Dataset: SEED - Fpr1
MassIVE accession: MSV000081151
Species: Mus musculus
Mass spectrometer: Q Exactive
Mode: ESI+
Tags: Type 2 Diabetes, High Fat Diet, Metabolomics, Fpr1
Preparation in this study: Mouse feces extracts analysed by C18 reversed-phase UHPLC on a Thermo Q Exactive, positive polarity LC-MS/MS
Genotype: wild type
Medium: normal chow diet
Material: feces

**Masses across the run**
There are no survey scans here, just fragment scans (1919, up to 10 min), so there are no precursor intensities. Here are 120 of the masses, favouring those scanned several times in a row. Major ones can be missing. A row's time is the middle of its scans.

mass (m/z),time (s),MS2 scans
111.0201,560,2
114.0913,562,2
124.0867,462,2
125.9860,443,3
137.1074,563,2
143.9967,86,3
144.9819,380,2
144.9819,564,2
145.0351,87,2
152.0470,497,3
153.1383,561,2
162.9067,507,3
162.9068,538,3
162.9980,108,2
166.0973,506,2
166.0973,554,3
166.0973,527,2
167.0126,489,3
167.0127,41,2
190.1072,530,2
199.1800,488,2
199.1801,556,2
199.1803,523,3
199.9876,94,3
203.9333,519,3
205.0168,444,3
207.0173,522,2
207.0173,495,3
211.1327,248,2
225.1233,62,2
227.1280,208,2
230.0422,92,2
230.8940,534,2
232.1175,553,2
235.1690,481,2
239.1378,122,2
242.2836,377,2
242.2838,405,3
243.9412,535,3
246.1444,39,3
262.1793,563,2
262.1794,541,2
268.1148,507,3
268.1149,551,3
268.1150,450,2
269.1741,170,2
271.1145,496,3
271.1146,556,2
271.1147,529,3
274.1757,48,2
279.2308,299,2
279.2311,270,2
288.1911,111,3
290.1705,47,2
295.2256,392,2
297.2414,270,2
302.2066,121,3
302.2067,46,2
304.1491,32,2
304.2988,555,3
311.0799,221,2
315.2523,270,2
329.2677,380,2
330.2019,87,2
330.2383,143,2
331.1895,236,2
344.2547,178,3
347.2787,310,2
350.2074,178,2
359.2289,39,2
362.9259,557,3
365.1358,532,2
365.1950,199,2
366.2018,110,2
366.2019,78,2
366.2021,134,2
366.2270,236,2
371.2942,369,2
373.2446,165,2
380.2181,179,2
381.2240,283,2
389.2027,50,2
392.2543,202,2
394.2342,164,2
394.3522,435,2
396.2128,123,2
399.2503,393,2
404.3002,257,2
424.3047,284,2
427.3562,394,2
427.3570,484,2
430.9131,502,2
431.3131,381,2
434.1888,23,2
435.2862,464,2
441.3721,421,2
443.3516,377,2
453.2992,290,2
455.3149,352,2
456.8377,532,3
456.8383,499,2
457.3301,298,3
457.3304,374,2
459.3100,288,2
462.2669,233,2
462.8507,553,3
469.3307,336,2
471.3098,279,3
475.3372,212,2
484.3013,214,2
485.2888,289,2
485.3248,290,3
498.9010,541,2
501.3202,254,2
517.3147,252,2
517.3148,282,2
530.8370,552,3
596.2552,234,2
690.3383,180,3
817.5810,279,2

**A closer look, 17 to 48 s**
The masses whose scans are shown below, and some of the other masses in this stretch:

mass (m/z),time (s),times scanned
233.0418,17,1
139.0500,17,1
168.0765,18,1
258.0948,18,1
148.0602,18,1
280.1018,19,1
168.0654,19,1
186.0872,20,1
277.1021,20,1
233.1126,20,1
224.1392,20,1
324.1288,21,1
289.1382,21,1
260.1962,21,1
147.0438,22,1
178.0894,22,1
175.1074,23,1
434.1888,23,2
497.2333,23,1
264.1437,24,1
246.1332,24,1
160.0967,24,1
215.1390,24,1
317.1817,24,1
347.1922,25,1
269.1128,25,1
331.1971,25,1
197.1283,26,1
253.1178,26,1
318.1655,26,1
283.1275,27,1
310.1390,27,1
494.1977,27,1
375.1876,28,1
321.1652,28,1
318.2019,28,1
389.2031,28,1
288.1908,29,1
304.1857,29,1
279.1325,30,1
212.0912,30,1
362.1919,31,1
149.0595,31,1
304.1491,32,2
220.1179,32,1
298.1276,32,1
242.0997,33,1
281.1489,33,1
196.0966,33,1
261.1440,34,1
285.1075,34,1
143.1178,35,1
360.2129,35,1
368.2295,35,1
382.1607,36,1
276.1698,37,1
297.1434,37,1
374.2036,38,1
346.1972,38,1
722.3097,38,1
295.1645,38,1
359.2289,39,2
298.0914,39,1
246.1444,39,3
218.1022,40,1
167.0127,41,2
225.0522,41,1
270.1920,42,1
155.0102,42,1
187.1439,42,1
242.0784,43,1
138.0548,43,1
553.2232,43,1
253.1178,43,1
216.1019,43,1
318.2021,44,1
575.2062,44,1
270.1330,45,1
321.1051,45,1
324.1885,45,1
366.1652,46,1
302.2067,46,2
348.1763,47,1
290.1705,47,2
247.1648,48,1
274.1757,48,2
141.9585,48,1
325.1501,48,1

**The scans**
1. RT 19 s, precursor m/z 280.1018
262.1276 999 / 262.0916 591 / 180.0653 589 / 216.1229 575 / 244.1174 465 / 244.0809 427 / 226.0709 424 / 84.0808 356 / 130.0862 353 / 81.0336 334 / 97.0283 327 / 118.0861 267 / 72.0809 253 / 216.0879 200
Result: Likely formula C10H17NO8 ([M+H]+, ion C10H18NO8+). A better scan would help confirm this.
Peak assignments: 262.0916 C10H16NO7+ (loss of H2O) | 244.0809 C10H14NO6+ (loss of 2 H2O) | 226.0709 C10H12NO5+ (loss of 3 H2O) | 180.0653 C9H10NO3+ | 130.0862 C6H12NO2+ | 118.0861 C5H12NO2+ | 97.0283 C5H5O2+ | 84.0808 C5H10N+ | 81.0336 C5H5O+ | 72.0809 C4H10N+

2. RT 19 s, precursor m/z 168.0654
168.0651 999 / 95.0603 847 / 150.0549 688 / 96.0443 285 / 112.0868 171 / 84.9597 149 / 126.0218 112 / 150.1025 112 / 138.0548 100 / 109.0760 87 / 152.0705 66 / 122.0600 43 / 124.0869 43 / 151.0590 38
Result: The ion is C8H10NO3+. May be an in-source fragment.

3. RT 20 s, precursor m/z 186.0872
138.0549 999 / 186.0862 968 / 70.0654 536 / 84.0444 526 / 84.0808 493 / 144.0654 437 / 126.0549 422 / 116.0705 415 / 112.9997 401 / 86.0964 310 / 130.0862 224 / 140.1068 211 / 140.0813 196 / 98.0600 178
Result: The ion is C7H12N3O3+.
Peak assignments: 186.0862 precursor | 144.0654 C6H10NO3+ (loss of CH2N2) | 140.0813 C6H10N3O+ (loss of CH2O2) | 130.0862 C6H12NO2+ (loss of CN2O) | 126.0549 C6H8NO2+ (loss of CH4N2O) | 116.0705 C5H10NO2+ (loss of C2H2N2O) | 98.0600 C5H8NO+ (loss of C2H4N2O2) | 86.0964 C5H12N+ (loss of C2N2O3) | 84.0808 C5H10N+ | 84.0444 C4H6NO+ | 70.0654 C4H8N+

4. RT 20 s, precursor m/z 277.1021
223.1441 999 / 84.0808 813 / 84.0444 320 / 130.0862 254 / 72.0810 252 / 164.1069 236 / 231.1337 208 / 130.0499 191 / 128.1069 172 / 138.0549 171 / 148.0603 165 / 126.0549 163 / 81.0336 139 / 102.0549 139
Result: Best ion formula, uncertain: C10H17N2O7+.
Peak assignments: 148.0603 C5H10NO4+ | 138.0549 C7H8NO2+ | 130.0862 C6H12NO2+ | 130.0499 C5H8NO3+ | 128.1069 C7H14NO+ | 126.0549 C6H8NO2+ | 102.0549 C4H8NO2+ | 84.0808 C5H10N+ | 84.0444 C4H6NO+ | 81.0336 C5H5O+ | 72.0810 C4H10N+

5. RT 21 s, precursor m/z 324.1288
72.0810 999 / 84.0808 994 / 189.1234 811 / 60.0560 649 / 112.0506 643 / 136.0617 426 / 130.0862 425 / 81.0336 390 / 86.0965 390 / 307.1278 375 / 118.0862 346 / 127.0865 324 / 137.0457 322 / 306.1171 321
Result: [M+H]+ of C12H21NO9; best candidate, uncertain: COC1(C(=O)O)CC(O)C(NC(C)=O)C(C(O)C(O)CO)O1. A better scan would help confirm this.
Peak assignments: 306.1171 C12H20NO8+ (loss of H2O) | 130.0862 C6H12NO2+ | 118.0862 C5H12NO2+ | 86.0965 C5H12N+ | 84.0808 C5H10N+ | 81.0336 C5H5O+ | 72.0810 C4H10N+
Candidates for C12H21NO9 [M+H]+, with the chance of each: COC1(C(=O)O)CC(O)C(NC(C)=O)C(C(O)C(O)CO)O1 0.59 | COC1CC(O)(C(=O)O)OC(C(O)C(O)CO)C1NC(C)=O 0.03 | none of these 0.38

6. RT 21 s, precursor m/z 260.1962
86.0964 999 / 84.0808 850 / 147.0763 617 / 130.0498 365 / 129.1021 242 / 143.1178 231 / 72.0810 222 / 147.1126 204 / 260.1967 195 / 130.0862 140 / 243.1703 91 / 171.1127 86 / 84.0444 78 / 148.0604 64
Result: Likely formula C12H25N3O3 ([M+H]+, ion C12H26N3O3+).
Peak assignments: 260.1967 precursor | 243.1703 C12H23N2O3+ (loss of NH3) | 171.1127 C8H15N2O2+ (loss of C4H11NO) | 147.1126 C6H15N2O2+ | 147.0763 C5H11N2O3+ | 143.1178 C7H15N2O+ | 130.0862 C6H12NO2+ | 130.0498 C5H8NO3+ | 129.1021 C6H13N2O+ | 86.0964 C5H12N+ | 84.0808 C5H10N+ | 84.0444 C4H6NO+ | 72.0810 C4H10N+
Candidates for C12H25N3O3 [M+H]+, with the chance of each: Lysyl-Isoleucine, CCC(C)C(NC(=O)C(N)CCCCN)C(=O)O 0.09 | isoleucyl-lysine, CCC(C)C(N)C(=O)NC(CCCCN)C(=O)O 0.05 | H-Lys-Leu-OH, CC(C)CC(NC(=O)C(N)CCCCN)C(=O)O 0.05 | 6-amino-2-(2-aminohexanoylamino)hexanoic acid, CCCCC(N)C(=O)NC(CCCCN)C(=O)O 0.03 | none of these 0.78

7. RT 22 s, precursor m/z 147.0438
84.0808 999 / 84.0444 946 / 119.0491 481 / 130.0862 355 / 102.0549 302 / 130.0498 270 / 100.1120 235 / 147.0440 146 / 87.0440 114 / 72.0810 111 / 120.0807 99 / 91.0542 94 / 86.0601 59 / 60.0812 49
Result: Mass differences fit CO to 119.0491. Small ions: 91.0542 C7H7+, 86.0601 C4H8NO+, 84.0808 C5H10N+, 84.0444 C4H6NO+, 72.0810 C4H10N+. Commonly read as 84.0808 (lysine or pipecolate immonium), 84.0444 (glutamate or glutamine fragment), though other structures fit. No formula scored well. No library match.

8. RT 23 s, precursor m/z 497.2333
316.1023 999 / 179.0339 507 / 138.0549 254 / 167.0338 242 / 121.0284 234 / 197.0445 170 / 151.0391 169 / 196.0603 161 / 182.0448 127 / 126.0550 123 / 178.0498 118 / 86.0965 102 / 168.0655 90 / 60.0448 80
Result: Best ion formula, uncertain: C20H37N2O12+. This ion alone may not settle the call.
Peak assignments: 197.0445 C9H9O5+ | 196.0603 C9H10NO4+ | 182.0448 C8H8NO4+ | 179.0339 C9H7O4+ | 178.0498 C9H8NO3+ | 168.0655 C8H10NO3+ | 167.0338 C8H7O4+ | 151.0391 C8H7O3+ | 138.0549 C7H8NO2+ | 126.0550 C6H8NO2+ | 121.0284 C7H5O2+ | 86.0965 C5H12N+ | 60.0448 C2H6NO+

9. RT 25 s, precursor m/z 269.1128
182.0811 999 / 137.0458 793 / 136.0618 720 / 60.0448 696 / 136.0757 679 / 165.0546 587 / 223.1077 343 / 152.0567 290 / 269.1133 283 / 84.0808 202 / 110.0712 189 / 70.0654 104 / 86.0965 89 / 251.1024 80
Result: [M+H]+ of C12H16N2O5; a weak lead is Ser-Tyr, NC(CO)C(=O)NC(Cc1ccc(O)cc1)C(=O)O or something close to it.
Peak assignments: 269.1133 precursor | 251.1024 C12H15N2O4+ (loss of H2O) | 223.1077 C11H15N2O3+ (loss of CH2O2) | 182.0811 C9H12NO3+ (loss of C3H5NO2) | 165.0546 C9H9O3+ | 136.0757 C8H10NO+ | 86.0965 C5H12N+ | 84.0808 C5H10N+ | 70.0654 C4H8N+ | 60.0448 C2H6NO+

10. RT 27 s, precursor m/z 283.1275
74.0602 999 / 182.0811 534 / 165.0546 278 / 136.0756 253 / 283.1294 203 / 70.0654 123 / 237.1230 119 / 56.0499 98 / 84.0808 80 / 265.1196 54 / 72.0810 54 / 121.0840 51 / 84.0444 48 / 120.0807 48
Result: Likely Thr-Tyr, CC(O)C(N)C(=O)NC(Cc1ccc(O)cc1)C(=O)O or a close isomer (C13H18N2O5, [M+H]+).
Peak assignments: 283.1294 precursor | 265.1196 C13H17N2O4+ (loss of H2O) | 237.1230 C12H17N2O3+ (loss of CH2O2) | 182.0811 C9H12NO3+ | 165.0546 C9H9O3+ | 136.0756 C8H10NO+ | 120.0807 C8H10N+ | 84.0808 C5H10N+ | 84.0444 C4H6NO+ | 74.0602 C3H8NO+ | 72.0810 C4H10N+ | 70.0654 C4H8N+ | 56.0499 C3H6N+

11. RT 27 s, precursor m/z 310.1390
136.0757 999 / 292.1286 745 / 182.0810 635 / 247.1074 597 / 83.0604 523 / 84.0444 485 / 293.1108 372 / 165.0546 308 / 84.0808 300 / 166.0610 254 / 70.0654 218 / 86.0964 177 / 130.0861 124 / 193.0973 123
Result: Likely Gln-Tyr, NC(=O)CCC(N)C(=O)NC(Cc1ccc(O)cc1)C(=O)O or a close isomer (C14H19N3O5, [M+H]+).
Peak assignments: 292.1286 C14H18N3O4+ (loss of H2O) | 247.1074 C13H15N2O3+ (loss of CH5NO2) | 193.0973 C10H13N2O2+ | 182.0810 C9H12NO3+ | 166.0610 C7H8N3O2+ | 165.0546 C9H9O3+ | 136.0757 C8H10NO+ | 130.0861 C6H12NO2+ | 86.0964 C5H12N+ | 84.0808 C5H10N+ | 84.0444 C4H6NO+ | 83.0604 C4H7N2+ | 70.0654 C4H8N+

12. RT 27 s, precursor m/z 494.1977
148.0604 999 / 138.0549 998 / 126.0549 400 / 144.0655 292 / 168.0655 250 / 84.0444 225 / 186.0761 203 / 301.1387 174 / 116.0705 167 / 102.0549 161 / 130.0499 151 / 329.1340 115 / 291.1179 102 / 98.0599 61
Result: [M+H]+ of C19H31N3O12; a weak lead is CC(=O)NC1C(O)OC(CO)C(O)C1OC(C)C(=O)NC(C)C(=O)NC(CCC(=O)O)C(=O)O or something close to it.
Peak assignments: 329.1340 C14H21N2O7+ | 301.1387 C13H21N2O6+ | 291.1179 C11H19N2O7+ | 186.0761 C8H12NO4+ | 168.0655 C8H10NO3+ | 148.0604 C5H10NO4+ | 144.0655 C6H10NO3+ | 138.0549 C7H8NO2+ | 130.0499 C5H8NO3+ | 126.0549 C6H8NO2+ | 116.0705 C5H10NO2+ | 102.0549 C4H8NO2+ | 98.0599 C5H8NO+ | 84.0444 C4H6NO+

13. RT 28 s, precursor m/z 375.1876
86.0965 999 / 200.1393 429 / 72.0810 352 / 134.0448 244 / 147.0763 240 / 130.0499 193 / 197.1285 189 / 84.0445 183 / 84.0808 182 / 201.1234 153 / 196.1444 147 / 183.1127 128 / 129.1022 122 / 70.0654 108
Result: [M+H]+ of C15H26N4O7; a weak lead is Leu-Asp-Gln, CC(C)CC(N)C(=O)NC(CC(=O)O)C(=O)NC(CCC(N)=O)C(=O)O or something close to it.
Peak assignments: 201.1234 C9H17N2O3+ | 200.1393 C9H18N3O2+ | 197.1285 C10H17N2O2+ | 196.1444 C10H18N3O+ | 183.1127 C9H15N2O2+ | 147.0763 C5H11N2O3+ | 134.0448 C4H8NO4+ | 130.0499 C5H8NO3+ | 129.1022 C6H13N2O+ | 86.0965 C5H12N+ | 84.0808 C5H10N+ | 84.0445 C4H6NO+ | 72.0810 C4H10N+ | 70.0654 C4H8N+

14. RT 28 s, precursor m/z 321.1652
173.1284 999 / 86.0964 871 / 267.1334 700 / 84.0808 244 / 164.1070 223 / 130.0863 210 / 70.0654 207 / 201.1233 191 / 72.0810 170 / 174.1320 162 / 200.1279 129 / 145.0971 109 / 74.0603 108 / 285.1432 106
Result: Best ion formula, uncertain: C13H25N2O7+. This spectrum alone may not be enough to confirm it.
Peak assignments: 285.1432 C13H21N2O5+ (loss of 2 H2O) | 267.1334 C13H19N2O4+ (loss of 3 H2O) | 201.1233 C9H17N2O3+ | 200.1279 C10H18NO3+ | 173.1284 C8H17N2O2+ | 164.1070 C10H14NO+ | 145.0971 C6H13N2O2+ | 130.0863 C6H12NO2+ | 86.0964 C5H12N+ | 84.0808 C5H10N+ | 74.0603 C3H8NO+ | 72.0810 C4H10N+ | 70.0654 C4H8N+

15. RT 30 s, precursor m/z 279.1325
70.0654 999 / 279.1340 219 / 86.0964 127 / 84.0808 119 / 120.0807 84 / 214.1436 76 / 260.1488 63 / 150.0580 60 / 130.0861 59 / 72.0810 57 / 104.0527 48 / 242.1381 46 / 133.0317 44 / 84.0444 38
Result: [M+H]+ of C14H18N2O4; a weak lead is prolyltyrosine, O=C(O)C(Cc1ccc(O)cc1)NC(=O)C1CCCN1 or something close to it.
Peak assignments: 279.1340 precursor | 130.0861 C6H12NO2+ | 120.0807 C8H10N+ | 86.0964 C5H12N+ | 84.0808 C5H10N+ | 72.0810 C4H10N+ | 70.0654 C4H8N+

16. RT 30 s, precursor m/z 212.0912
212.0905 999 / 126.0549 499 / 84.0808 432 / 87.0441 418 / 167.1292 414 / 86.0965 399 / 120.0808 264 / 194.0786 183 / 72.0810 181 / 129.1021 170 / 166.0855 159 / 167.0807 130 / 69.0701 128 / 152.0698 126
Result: Likely formula C10H13NO4 ([M+H]+, ion C10H14NO4+).
Peak assignments: 212.0905 precursor | 166.0855 C9H12NO2+ (loss of CH2O2) | 152.0698 C8H10NO2+ (loss of C2H4O2) | 126.0549 C6H8NO2+ (loss of C4H6O2) | 120.0808 C8H10N+ (loss of C2H4O4) | 87.0441 C4H7O2+ | 84.0808 C5H10N+ | 72.0810 C4H10N+ | 69.0701 C5H9+

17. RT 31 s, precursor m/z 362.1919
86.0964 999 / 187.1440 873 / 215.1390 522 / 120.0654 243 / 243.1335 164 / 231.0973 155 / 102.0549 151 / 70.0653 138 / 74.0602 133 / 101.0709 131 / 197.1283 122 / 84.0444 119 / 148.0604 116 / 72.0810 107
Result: Likely formula C15H27N3O7 ([M+H]+, ion C15H28N3O7+).
Peak assignments: 243.1335 C11H19N2O4+ | 231.0973 C9H15N2O5+ | 215.1390 C10H19N2O3+ | 197.1283 C10H17N2O2+ | 187.1440 C9H19N2O2+ | 148.0604 C5H10NO4+ | 120.0654 C4H10NO3+ | 102.0549 C4H8NO2+ | 101.0709 C4H9N2O+ | 86.0964 C5H12N+ | 84.0444 C4H6NO+ | 74.0602 C3H8NO+ | 72.0810 C4H10N+ | 70.0653 C4H8N+
Candidates for C15H27N3O7 [M+H]+, with the chance of each: Leu-Glu-Thr, CC(C)CC(N)C(=O)NC(CCC(=O)O)C(=O)NC(C(=O)O)C(C)O 0.09 | Ile-Glu-Thr, CCC(C)C(N)C(=O)NC(CCC(=O)O)C(=O)NC(C(=O)O)C(C)O 0.05 | Leu-Thr-Glu, CC(C)CC(N)C(=O)NC(C(=O)NC(CCC(=O)O)C(=O)O)C(C)O 0.04 | none of these 0.82

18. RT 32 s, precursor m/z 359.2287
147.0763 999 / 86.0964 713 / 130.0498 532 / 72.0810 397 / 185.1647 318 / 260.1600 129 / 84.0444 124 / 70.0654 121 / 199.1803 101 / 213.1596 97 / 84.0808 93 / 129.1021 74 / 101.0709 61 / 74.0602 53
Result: Likely formula C16H30N4O5 ([M+H]+, ion C16H31N4O5+). Class: Polypeptides.
Peak assignments: 260.1600 C11H22N3O4+ (loss of C5H9NO) | 213.1596 C11H21N2O2+ | 199.1803 C11H23N2O+ | 185.1647 C10H21N2O+ | 147.0763 C5H11N2O3+ | 130.0498 C5H8NO3+ | 129.1021 C6H13N2O+ | 101.0709 C4H9N2O+ | 86.0964 C5H12N+ | 84.0808 C5H10N+ | 84.0444 C4H6NO+ | 74.0602 C3H8NO+ | 72.0810 C4H10N+ | 70.0654 C4H8N+
Candidates for C16H30N4O5 [M+H]+, with the chance of each: Val-Leu-Gln, CC(C)CC(NC(=O)C(N)C(C)C)C(=O)NC(CCC(N)=O)C(=O)O 0.21 | Val-Ile-Gln, CCC(C)C(NC(=O)C(N)C(C)C)C(=O)NC(CCC(N)=O)C(=O)O 0.12 | none of these 0.67

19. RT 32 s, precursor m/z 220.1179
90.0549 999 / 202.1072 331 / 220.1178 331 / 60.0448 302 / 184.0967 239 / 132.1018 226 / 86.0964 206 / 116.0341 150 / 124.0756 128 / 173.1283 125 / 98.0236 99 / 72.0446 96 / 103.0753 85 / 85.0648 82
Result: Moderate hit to pantothenic acid, C(CC(=O)O)NC(=O)C(O)C(C)(C)CO; C9H17NO5 as [M+H]+. The formula is firmer than the structure.
Peak assignments: 220.1178 precursor | 202.1072 C9H16NO4+ (loss of H2O) | 184.0967 C9H14NO3+ (loss of 2 H2O) | 124.0756 C7H10NO+ | 116.0341 C4H6NO3+ | 103.0753 C5H11O2+ | 98.0236 C4H4NO2+ | 90.0549 C3H8NO2+ | 86.0964 C5H12N+ | 85.0648 C5H9O+ | 72.0446 C3H6NO+

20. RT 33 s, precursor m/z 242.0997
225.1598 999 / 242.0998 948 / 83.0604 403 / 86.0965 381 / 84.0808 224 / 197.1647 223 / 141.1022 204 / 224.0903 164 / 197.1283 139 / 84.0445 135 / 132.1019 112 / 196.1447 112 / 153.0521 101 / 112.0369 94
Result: Appears at about the same time as scan 19, and together they fit one molecule, C9H17NO5, as [M+H]+ there and [M+Na]+ here. The ion is then C9H17NNaO5+.

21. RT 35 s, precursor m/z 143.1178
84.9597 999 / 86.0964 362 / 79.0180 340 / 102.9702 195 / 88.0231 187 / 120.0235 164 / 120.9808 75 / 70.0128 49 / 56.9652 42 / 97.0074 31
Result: Best ion formula, uncertain: C7H15N2O+. May be an in-source fragment. Some main peaks are unassigned, so the spectrum may be mixed.

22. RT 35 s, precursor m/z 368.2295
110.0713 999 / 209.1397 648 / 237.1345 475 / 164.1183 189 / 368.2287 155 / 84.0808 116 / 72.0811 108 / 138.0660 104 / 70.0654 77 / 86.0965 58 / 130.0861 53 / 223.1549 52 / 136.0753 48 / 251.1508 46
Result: Likely formula C17H29N5O4 ([M+H]+, ion C17H30N5O4+).
Peak assignments: 368.2287 precursor | 251.1508 C12H19N4O2+ | 237.1345 C11H17N4O2+ | 223.1549 C11H19N4O+ | 209.1397 C10H17N4O+ | 164.1183 C9H14N3+ | 138.0660 C6H8N3O+ | 136.0753 C8H10NO+ | 130.0861 C6H12NO2+ | 110.0713 C5H8N3+ | 86.0965 C5H12N+ | 84.0808 C5H10N+ | 72.0811 C4H10N+ | 70.0654 C4H8N+
Candidates for C17H29N5O4 [M+H]+, with the chance of each: CCC(C)C(NC(=O)C(NC(=O)C(N)Cc1cnc[nH]1)C(C)C)C(=O)O 0.17 | CC(C)CC(NC(=O)C(NC(=O)C(N)Cc1cnc[nH]1)C(C)C)C(=O)O 0.06 | none of these 0.77

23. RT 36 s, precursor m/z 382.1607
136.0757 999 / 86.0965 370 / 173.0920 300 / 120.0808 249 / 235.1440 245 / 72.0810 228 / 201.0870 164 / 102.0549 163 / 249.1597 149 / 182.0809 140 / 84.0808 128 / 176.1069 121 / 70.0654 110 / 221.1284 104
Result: [M+H]+ of C17H23N3O7; a weak lead is Ala-Glu-Tyr, CC(N)C(=O)NC(CCC(=O)O)C(=O)NC(Cc1ccc(O)cc1)C(=O)O or something close to it.
Peak assignments: 249.1597 C14H21N2O2+ | 235.1440 C13H19N2O2+ | 221.1284 C12H17N2O2+ | 201.0870 C8H13N2O4+ | 182.0809 C9H12NO3+ | 176.1069 C11H14NO+ | 173.0920 C7H13N2O3+ | 136.0757 C8H10NO+ | 120.0808 C8H10N+ | 102.0549 C4H8NO2+ | 86.0965 C5H12N+ | 84.0808 C5H10N+ | 72.0810 C4H10N+ | 70.0654 C4H8N+
Candidates for C17H23N3O7 [M+H]+, with the chance of each: Ala-Glu-Tyr, CC(N)C(=O)NC(CCC(=O)O)C(=O)NC(Cc1ccc(O)cc1)C(=O)O 0.11 | none of these 0.89

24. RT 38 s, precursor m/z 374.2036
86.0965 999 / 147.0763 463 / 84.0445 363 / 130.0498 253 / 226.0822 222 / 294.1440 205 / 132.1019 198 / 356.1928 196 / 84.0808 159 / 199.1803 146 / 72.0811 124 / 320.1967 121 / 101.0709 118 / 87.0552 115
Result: [M+H]+ of C15H27N5O6; a weak lead is Leu-Asn-Gln, CC(C)CC(N)C(=O)NC(CC(N)=O)C(=O)NC(CCC(N)=O)C(=O)O or something close to it. Class: Polypeptides.
Peak assignments: 356.1928 C15H26N5O5+ (loss of H2O) | 294.1440 C14H20N3O4+ | 226.0822 C9H12N3O4+ | 199.1803 C11H23N2O+ | 147.0763 C5H11N2O3+ | 132.1019 C6H14NO2+ | 130.0498 C5H8NO3+ | 101.0709 C4H9N2O+ | 87.0552 C3H7N2O+ | 86.0965 C5H12N+ | 84.0808 C5H10N+ | 84.0445 C4H6NO+ | 72.0811 C4H10N+

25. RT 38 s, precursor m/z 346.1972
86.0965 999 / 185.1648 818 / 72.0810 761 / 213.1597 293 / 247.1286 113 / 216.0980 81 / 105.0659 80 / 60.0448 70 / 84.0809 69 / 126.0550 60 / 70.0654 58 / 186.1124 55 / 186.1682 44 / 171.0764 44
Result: Likely formula C15H27N3O6 ([M+H]+, ion C15H28N3O6+).
Peak assignments: 247.1286 C10H19N2O5+ (loss of C5H9NO) | 216.0980 C8H14N3O4+ | 213.1597 C11H21N2O2+ | 186.1124 C9H16NO3+ | 185.1648 C10H21N2O+ | 171.0764 C7H11N2O3+ | 126.0550 C6H8NO2+ | 105.0659 C3H9N2O2+ | 86.0965 C5H12N+ | 84.0809 C5H10N+ | 72.0810 C4H10N+ | 70.0654 C4H8N+ | 60.0448 C2H6NO+
Candidates for C15H27N3O6 [M+H]+, with the chance of each: Val-Leu-Asp, CC(C)CC(NC(=O)C(N)C(C)C)C(=O)NC(CC(=O)O)C(=O)O 0.11 | Val-Ile-Asp, CCC(C)C(NC(=O)C(N)C(C)C)C(=O)NC(CC(=O)O)C(=O)O 0.05 | Leu-Val-Asp, CC(C)CC(N)C(=O)NC(C(=O)NC(CC(=O)O)C(=O)O)C(C)C 0.03 | none of these 0.81

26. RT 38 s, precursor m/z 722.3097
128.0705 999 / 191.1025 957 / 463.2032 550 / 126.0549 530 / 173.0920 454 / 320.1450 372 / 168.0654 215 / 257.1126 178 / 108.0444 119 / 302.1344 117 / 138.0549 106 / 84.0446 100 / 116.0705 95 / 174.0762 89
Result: Small ions: 173.0920 C7H13N2O3+, 138.0549 C7H8NO2+, 126.0549 C6H8NO2+, 116.0705 C5H10NO2+, 108.0444 C6H6NO+, 84.0446 C4H6NO+. No formula scored well. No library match.

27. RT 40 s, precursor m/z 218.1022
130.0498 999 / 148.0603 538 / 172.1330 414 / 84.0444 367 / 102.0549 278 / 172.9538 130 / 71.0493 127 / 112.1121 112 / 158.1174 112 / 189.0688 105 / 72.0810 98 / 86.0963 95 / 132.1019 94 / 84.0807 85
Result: [M+H]+ of C9H15NO5; best candidate, uncertain: 2-(butanoylamino)pentanedioic acid, CCCC(=O)NC(CCC(=O)O)C(=O)O. Class: Carboxylic acids and derivatives.
Peak assignments: 148.0603 C5H10NO4+ (loss of C4H6O) | 132.1019 C6H14NO2+ (loss of C3H2O3) | 130.0498 C5H8NO3+ (loss of C4H8O2) | 112.1121 C7H14N+ | 102.0549 C4H8NO2+ | 86.0963 C5H12N+ | 84.0807 C5H10N+ | 84.0444 C4H6NO+ | 72.0810 C4H10N+ | 71.0493 C4H7O+
Candidates for C9H15NO5 [M+H]+, with the chance of each: 2-(butanoylamino)pentanedioic acid, CCCC(=O)NC(CCC(=O)O)C(=O)O 0.64 | none of these 0.36

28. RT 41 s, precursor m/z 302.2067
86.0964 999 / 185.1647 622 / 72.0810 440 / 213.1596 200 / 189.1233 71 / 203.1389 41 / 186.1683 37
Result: [M+H]+ of C14H27N3O4; a weak lead is Ile-Val-Ala, CCC(C)C(N)C(=O)NC(C(=O)NC(C)C(=O)O)C(C)C or something close to it.
Peak assignments: 213.1596 C11H21N2O2+ (loss of C3H7NO2) | 203.1389 C9H19N2O3+ (loss of C5H9NO) | 189.1233 C8H17N2O3+ | 185.1647 C10H21N2O+ | 86.0964 C5H12N+ | 72.0810 C4H10N+
Candidates for C14H27N3O4 [M+H]+, with the chance of each: Ile-Val-Ala, CCC(C)C(N)C(=O)NC(C(=O)NC(C)C(=O)O)C(C)C 0.24 | Val-Ile-Ala, CCC(C)C(NC(=O)C(N)C(C)C)C(=O)NC(C)C(=O)O 0.04 | Leu-Val-Ala, CC(C)CC(N)C(=O)NC(C(=O)NC(C)C(=O)O)C(C)C 0.03 | none of these 0.69

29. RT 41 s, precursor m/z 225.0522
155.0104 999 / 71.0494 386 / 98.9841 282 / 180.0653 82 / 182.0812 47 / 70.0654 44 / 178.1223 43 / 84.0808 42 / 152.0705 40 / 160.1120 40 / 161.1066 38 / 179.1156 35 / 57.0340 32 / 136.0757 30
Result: Best ion formula, uncertain: C7H14O6P+.
Peak assignments: 155.0104 C3H8O5P+ (loss of C4H6O) | 98.9841 H4O4P+ | 71.0494 C4H7O+
Candidates, with the chance of each: CCCC(=O)OCC1COP(=O)(O)O1 as [M+H]+ (in silico) 0.08 | PA 4:0, CCCC(=O)OCC(O)COP(=O)(O)O as [M+H-H2O]+ 0.05 | none of these 0.87

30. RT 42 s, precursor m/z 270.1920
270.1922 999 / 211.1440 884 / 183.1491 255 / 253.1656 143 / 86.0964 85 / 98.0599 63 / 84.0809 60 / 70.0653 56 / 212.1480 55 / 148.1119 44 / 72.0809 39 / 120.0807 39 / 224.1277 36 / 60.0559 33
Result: [M+H]+ of C12H23N5O2; a weak lead is cyclo(L-Leu-Arg), CC(C)CC1NC(=O)C(CCCNC(=N)N)NC1=O or something close to it.
Peak assignments: 270.1922 precursor | 253.1656 C12H21N4O2+ (loss of NH3) | 211.1440 C11H19N2O2+ (loss of CH5N3) | 183.1491 C10H19N2O+ (loss of C2H5N3O) | 148.1119 C10H14N+ | 120.0807 C8H10N+ | 98.0599 C5H8NO+ | 86.0964 C5H12N+ | 84.0809 C5H10N+ | 72.0809 C4H10N+ | 70.0653 C4H8N+
Candidates for C12H23N5O2 [M+H]+, with the chance of each: cyclo(L-Leu-Arg), CC(C)CC1NC(=O)C(CCCNC(=N)N)NC1=O 0.36 | CCC(C)C1NC(=O)C(CCCNC(=N)N)NC1=O (in silico) 0.08 | none of these 0.56

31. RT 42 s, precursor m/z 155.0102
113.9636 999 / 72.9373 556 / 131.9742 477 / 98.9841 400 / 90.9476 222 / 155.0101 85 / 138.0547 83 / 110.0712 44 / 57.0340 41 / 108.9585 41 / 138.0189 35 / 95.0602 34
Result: The ion is C3H8O5P+. Some main peaks are unassigned, so the spectrum may be mixed.

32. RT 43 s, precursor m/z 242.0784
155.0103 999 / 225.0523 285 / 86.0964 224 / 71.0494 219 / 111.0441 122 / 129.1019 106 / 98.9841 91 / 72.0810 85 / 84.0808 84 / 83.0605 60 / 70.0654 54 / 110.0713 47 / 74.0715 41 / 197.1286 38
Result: Best ion formula, uncertain: C12H13NNaO3+. This ion alone may not settle the call.
Peak assignments: 225.0523 C12H10NaO3+ (loss of NH3) | 111.0441 C6H7O2+ | 84.0808 C5H10N+ | 72.0810 C4H10N+ | 71.0494 C4H7O+ | 70.0654 C4H8N+

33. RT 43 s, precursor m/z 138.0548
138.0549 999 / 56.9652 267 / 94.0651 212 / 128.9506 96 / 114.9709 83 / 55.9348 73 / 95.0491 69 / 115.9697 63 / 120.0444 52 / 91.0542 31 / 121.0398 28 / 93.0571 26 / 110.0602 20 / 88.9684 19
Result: The ion is C7H8NO2+.

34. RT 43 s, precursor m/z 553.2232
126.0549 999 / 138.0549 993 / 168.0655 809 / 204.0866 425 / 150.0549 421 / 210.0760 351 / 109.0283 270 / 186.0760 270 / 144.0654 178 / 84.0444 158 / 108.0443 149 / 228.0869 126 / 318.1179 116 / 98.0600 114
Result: Likely formula C22H36N2O14 ([M+H]+, ion C22H37N2O14+). Class: Organooxygen compounds.
Peak assignments: 318.1179 C13H20NO8+ | 228.0869 C10H14NO5+ | 210.0760 C10H12NO4+ | 204.0866 C8H14NO5+ | 186.0760 C8H12NO4+ | 168.0655 C8H10NO3+ | 150.0549 C8H8NO2+ | 144.0654 C6H10NO3+ | 138.0549 C7H8NO2+ | 126.0549 C6H8NO2+ | 109.0283 C6H5O2+ | 108.0443 C6H6NO+ | 98.0600 C5H8NO+ | 84.0444 C4H6NO+
Candidates for C22H36N2O14 [M+H]+, with the chance of each: COC(=O)C(C)OC1C(NC(C)=O)C(O)OC(COC(C)=O)C1OC1OC(CO)C(O)C(O)C1NC(C)=O (in silico) 0.15 | none of these 0.85

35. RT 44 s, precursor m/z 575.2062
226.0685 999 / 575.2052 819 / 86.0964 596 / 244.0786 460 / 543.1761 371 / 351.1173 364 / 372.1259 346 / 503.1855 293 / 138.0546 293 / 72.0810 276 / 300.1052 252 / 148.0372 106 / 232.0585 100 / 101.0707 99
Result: Appears at about the same time as scan 34, and together they fit one molecule, C22H36N2O14, as [M+H]+ there and [M+Na]+ here. The ion is then C22H36N2NaO14+.
Peak assignments: 575.2052 precursor | 372.1259 C14H23NNaO9+ | 351.1173 C14H20N2NaO7+ | 300.1052 C11H19NNaO7+ | 244.0786 C8H15NNaO6+ | 232.0585 C10H11NNaO4+ | 226.0685 C8H13NNaO5+ | 148.0372 C6H7NNaO2+ | 138.0546 C7H8NO2+ | 101.0707 C4H9N2O+ | 86.0964 C5H12N+ | 72.0810 C4H10N+

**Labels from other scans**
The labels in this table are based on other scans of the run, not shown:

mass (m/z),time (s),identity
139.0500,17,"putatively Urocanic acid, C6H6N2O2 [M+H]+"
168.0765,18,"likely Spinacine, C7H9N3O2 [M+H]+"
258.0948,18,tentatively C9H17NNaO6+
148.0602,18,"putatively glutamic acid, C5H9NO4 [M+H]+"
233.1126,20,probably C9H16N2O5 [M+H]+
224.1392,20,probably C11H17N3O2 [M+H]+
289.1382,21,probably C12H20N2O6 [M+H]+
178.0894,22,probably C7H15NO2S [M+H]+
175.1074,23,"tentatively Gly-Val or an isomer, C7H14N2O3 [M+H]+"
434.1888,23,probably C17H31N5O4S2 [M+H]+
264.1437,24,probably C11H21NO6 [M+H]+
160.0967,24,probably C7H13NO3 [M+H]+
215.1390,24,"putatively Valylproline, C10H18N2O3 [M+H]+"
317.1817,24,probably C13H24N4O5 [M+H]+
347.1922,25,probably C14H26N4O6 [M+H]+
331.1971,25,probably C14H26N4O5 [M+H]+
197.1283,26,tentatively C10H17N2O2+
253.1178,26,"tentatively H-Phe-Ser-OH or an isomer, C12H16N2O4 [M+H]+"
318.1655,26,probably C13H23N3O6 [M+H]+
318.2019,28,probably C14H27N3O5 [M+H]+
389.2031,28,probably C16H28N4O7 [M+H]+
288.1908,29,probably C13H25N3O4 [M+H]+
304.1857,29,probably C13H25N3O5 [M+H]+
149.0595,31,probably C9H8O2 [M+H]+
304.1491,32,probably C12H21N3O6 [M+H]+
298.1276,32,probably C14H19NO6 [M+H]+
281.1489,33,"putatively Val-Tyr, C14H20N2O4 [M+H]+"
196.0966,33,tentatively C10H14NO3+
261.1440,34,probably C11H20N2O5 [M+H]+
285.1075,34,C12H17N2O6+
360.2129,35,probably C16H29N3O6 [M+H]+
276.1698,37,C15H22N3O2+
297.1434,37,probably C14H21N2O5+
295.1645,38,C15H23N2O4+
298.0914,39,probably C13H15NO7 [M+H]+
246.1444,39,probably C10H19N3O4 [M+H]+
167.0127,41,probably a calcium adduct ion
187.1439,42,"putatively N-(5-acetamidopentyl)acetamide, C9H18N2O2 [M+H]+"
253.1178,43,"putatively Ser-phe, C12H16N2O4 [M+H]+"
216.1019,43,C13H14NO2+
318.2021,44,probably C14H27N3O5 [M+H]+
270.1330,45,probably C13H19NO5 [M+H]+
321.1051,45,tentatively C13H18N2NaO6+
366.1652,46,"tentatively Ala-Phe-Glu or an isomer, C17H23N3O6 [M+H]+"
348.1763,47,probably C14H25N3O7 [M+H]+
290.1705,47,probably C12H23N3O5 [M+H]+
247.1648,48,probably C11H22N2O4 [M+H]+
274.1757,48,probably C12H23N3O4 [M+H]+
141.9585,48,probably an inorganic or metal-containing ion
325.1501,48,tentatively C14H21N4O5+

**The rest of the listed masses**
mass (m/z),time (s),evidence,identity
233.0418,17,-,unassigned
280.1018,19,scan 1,probably C10H17NO8 [M+H]+
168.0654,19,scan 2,probably C8H10NO3+
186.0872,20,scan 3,C7H12N3O3+
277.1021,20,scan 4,tentatively C10H17N2O7+
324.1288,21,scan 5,"tentatively COC1(C(=O)O)CC(O)C(NC(C)=O)C(C(O)C(O)CO)O1, C12H21NO9 [M+H]+"
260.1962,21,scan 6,probably C12H25N3O3 [M+H]+
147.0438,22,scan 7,unassigned
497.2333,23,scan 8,tentatively C20H37N2O12+
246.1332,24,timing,probably [M+H-H2O]+ of the molecule that gives 264.1437 (C11H21NO6)
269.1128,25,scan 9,"tentatively Ser-Tyr or an isomer, C12H16N2O5 [M+H]+"
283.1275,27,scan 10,"likely Thr-Tyr or an isomer, C13H18N2O5 [M+H]+"
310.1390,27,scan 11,"likely Gln-Tyr or an isomer, C14H19N3O5 [M+H]+"
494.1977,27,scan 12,"tentatively CC(=O)NC1C(O)OC(CO)C(O)C1OC(C)C(=O)NC(C)C(=O)NC(CCC(=O)O)C(=O)O or an isomer, C19H31N3O12 [M+H]+"
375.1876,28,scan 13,"tentatively Leu-Asp-Gln or an isomer, C15H26N4O7 [M+H]+"
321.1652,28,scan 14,tentatively C13H25N2O7+
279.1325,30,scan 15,"tentatively prolyltyrosine or an isomer, C14H18N2O4 [M+H]+"
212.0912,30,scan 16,probably C10H13NO4 [M+H]+
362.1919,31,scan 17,probably C15H27N3O7 [M+H]+
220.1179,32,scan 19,"tentatively pantothenic acid or an isomer, C9H17NO5 [M+H]+"
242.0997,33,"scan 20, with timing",probably [M+Na]+ of the molecule that gives 220.1179 (tentatively pantothenic acid or an isomer)
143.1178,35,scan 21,tentatively C7H15N2O+ (the spectrum may be mixed)
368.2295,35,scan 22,probably C17H29N5O4 [M+H]+
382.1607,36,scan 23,"tentatively Ala-Glu-Tyr or an isomer, C17H23N3O7 [M+H]+"
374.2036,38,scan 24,"tentatively Leu-Asn-Gln or an isomer, C15H27N5O6 [M+H]+"
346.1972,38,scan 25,probably C15H27N3O6 [M+H]+
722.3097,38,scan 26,unassigned
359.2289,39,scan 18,probably C16H30N4O5 [M+H]+
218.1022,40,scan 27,"tentatively 2-(butanoylamino)pentanedioic acid, C9H15NO5 [M+H]+"
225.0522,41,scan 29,tentatively C7H14O6P+
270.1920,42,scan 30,"tentatively cyclo(L-Leu-Arg) or an isomer, C12H23N5O2 [M+H]+"
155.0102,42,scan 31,probably C3H8O5P+ (the spectrum may be mixed)
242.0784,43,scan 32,tentatively C12H13NNaO3+
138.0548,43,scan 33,probably C7H8NO2+
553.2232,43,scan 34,probably C22H36N2O14 [M+H]+
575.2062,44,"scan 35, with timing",probably [M+Na]+ of the molecule that gives 553.2232 (C22H36N2O14)
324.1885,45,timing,probably [M+Na]+ of the molecule that gives 302.2067 (tentatively Ile-Val-Ala or an isomer)
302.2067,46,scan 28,"tentatively Ile-Val-Ala or an isomer, C14H27N3O4 [M+H]+"

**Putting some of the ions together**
- At 24 s, 2 masses probably come from one molecule, C11H21NO6: 264.1437 [M+H]+ and 246.1332 [M+H-H2O]+.
- At 32 s, 2 masses probably come from one molecule, tentatively pantothenic acid or an isomer (C9H17NO5): 220.1179 [M+H]+ and 242.0997 [M+Na]+.
- At 43 s, 2 masses probably come from one molecule, C22H36N2O14: 553.2232 [M+H]+ and 575.2062 [M+Na]+.
- At 46 s, 2 masses probably come from one molecule, tentatively Ile-Val-Ala or an isomer (C14H27N3O4): 302.2067 [M+H]+ and 324.1885 [M+Na]+.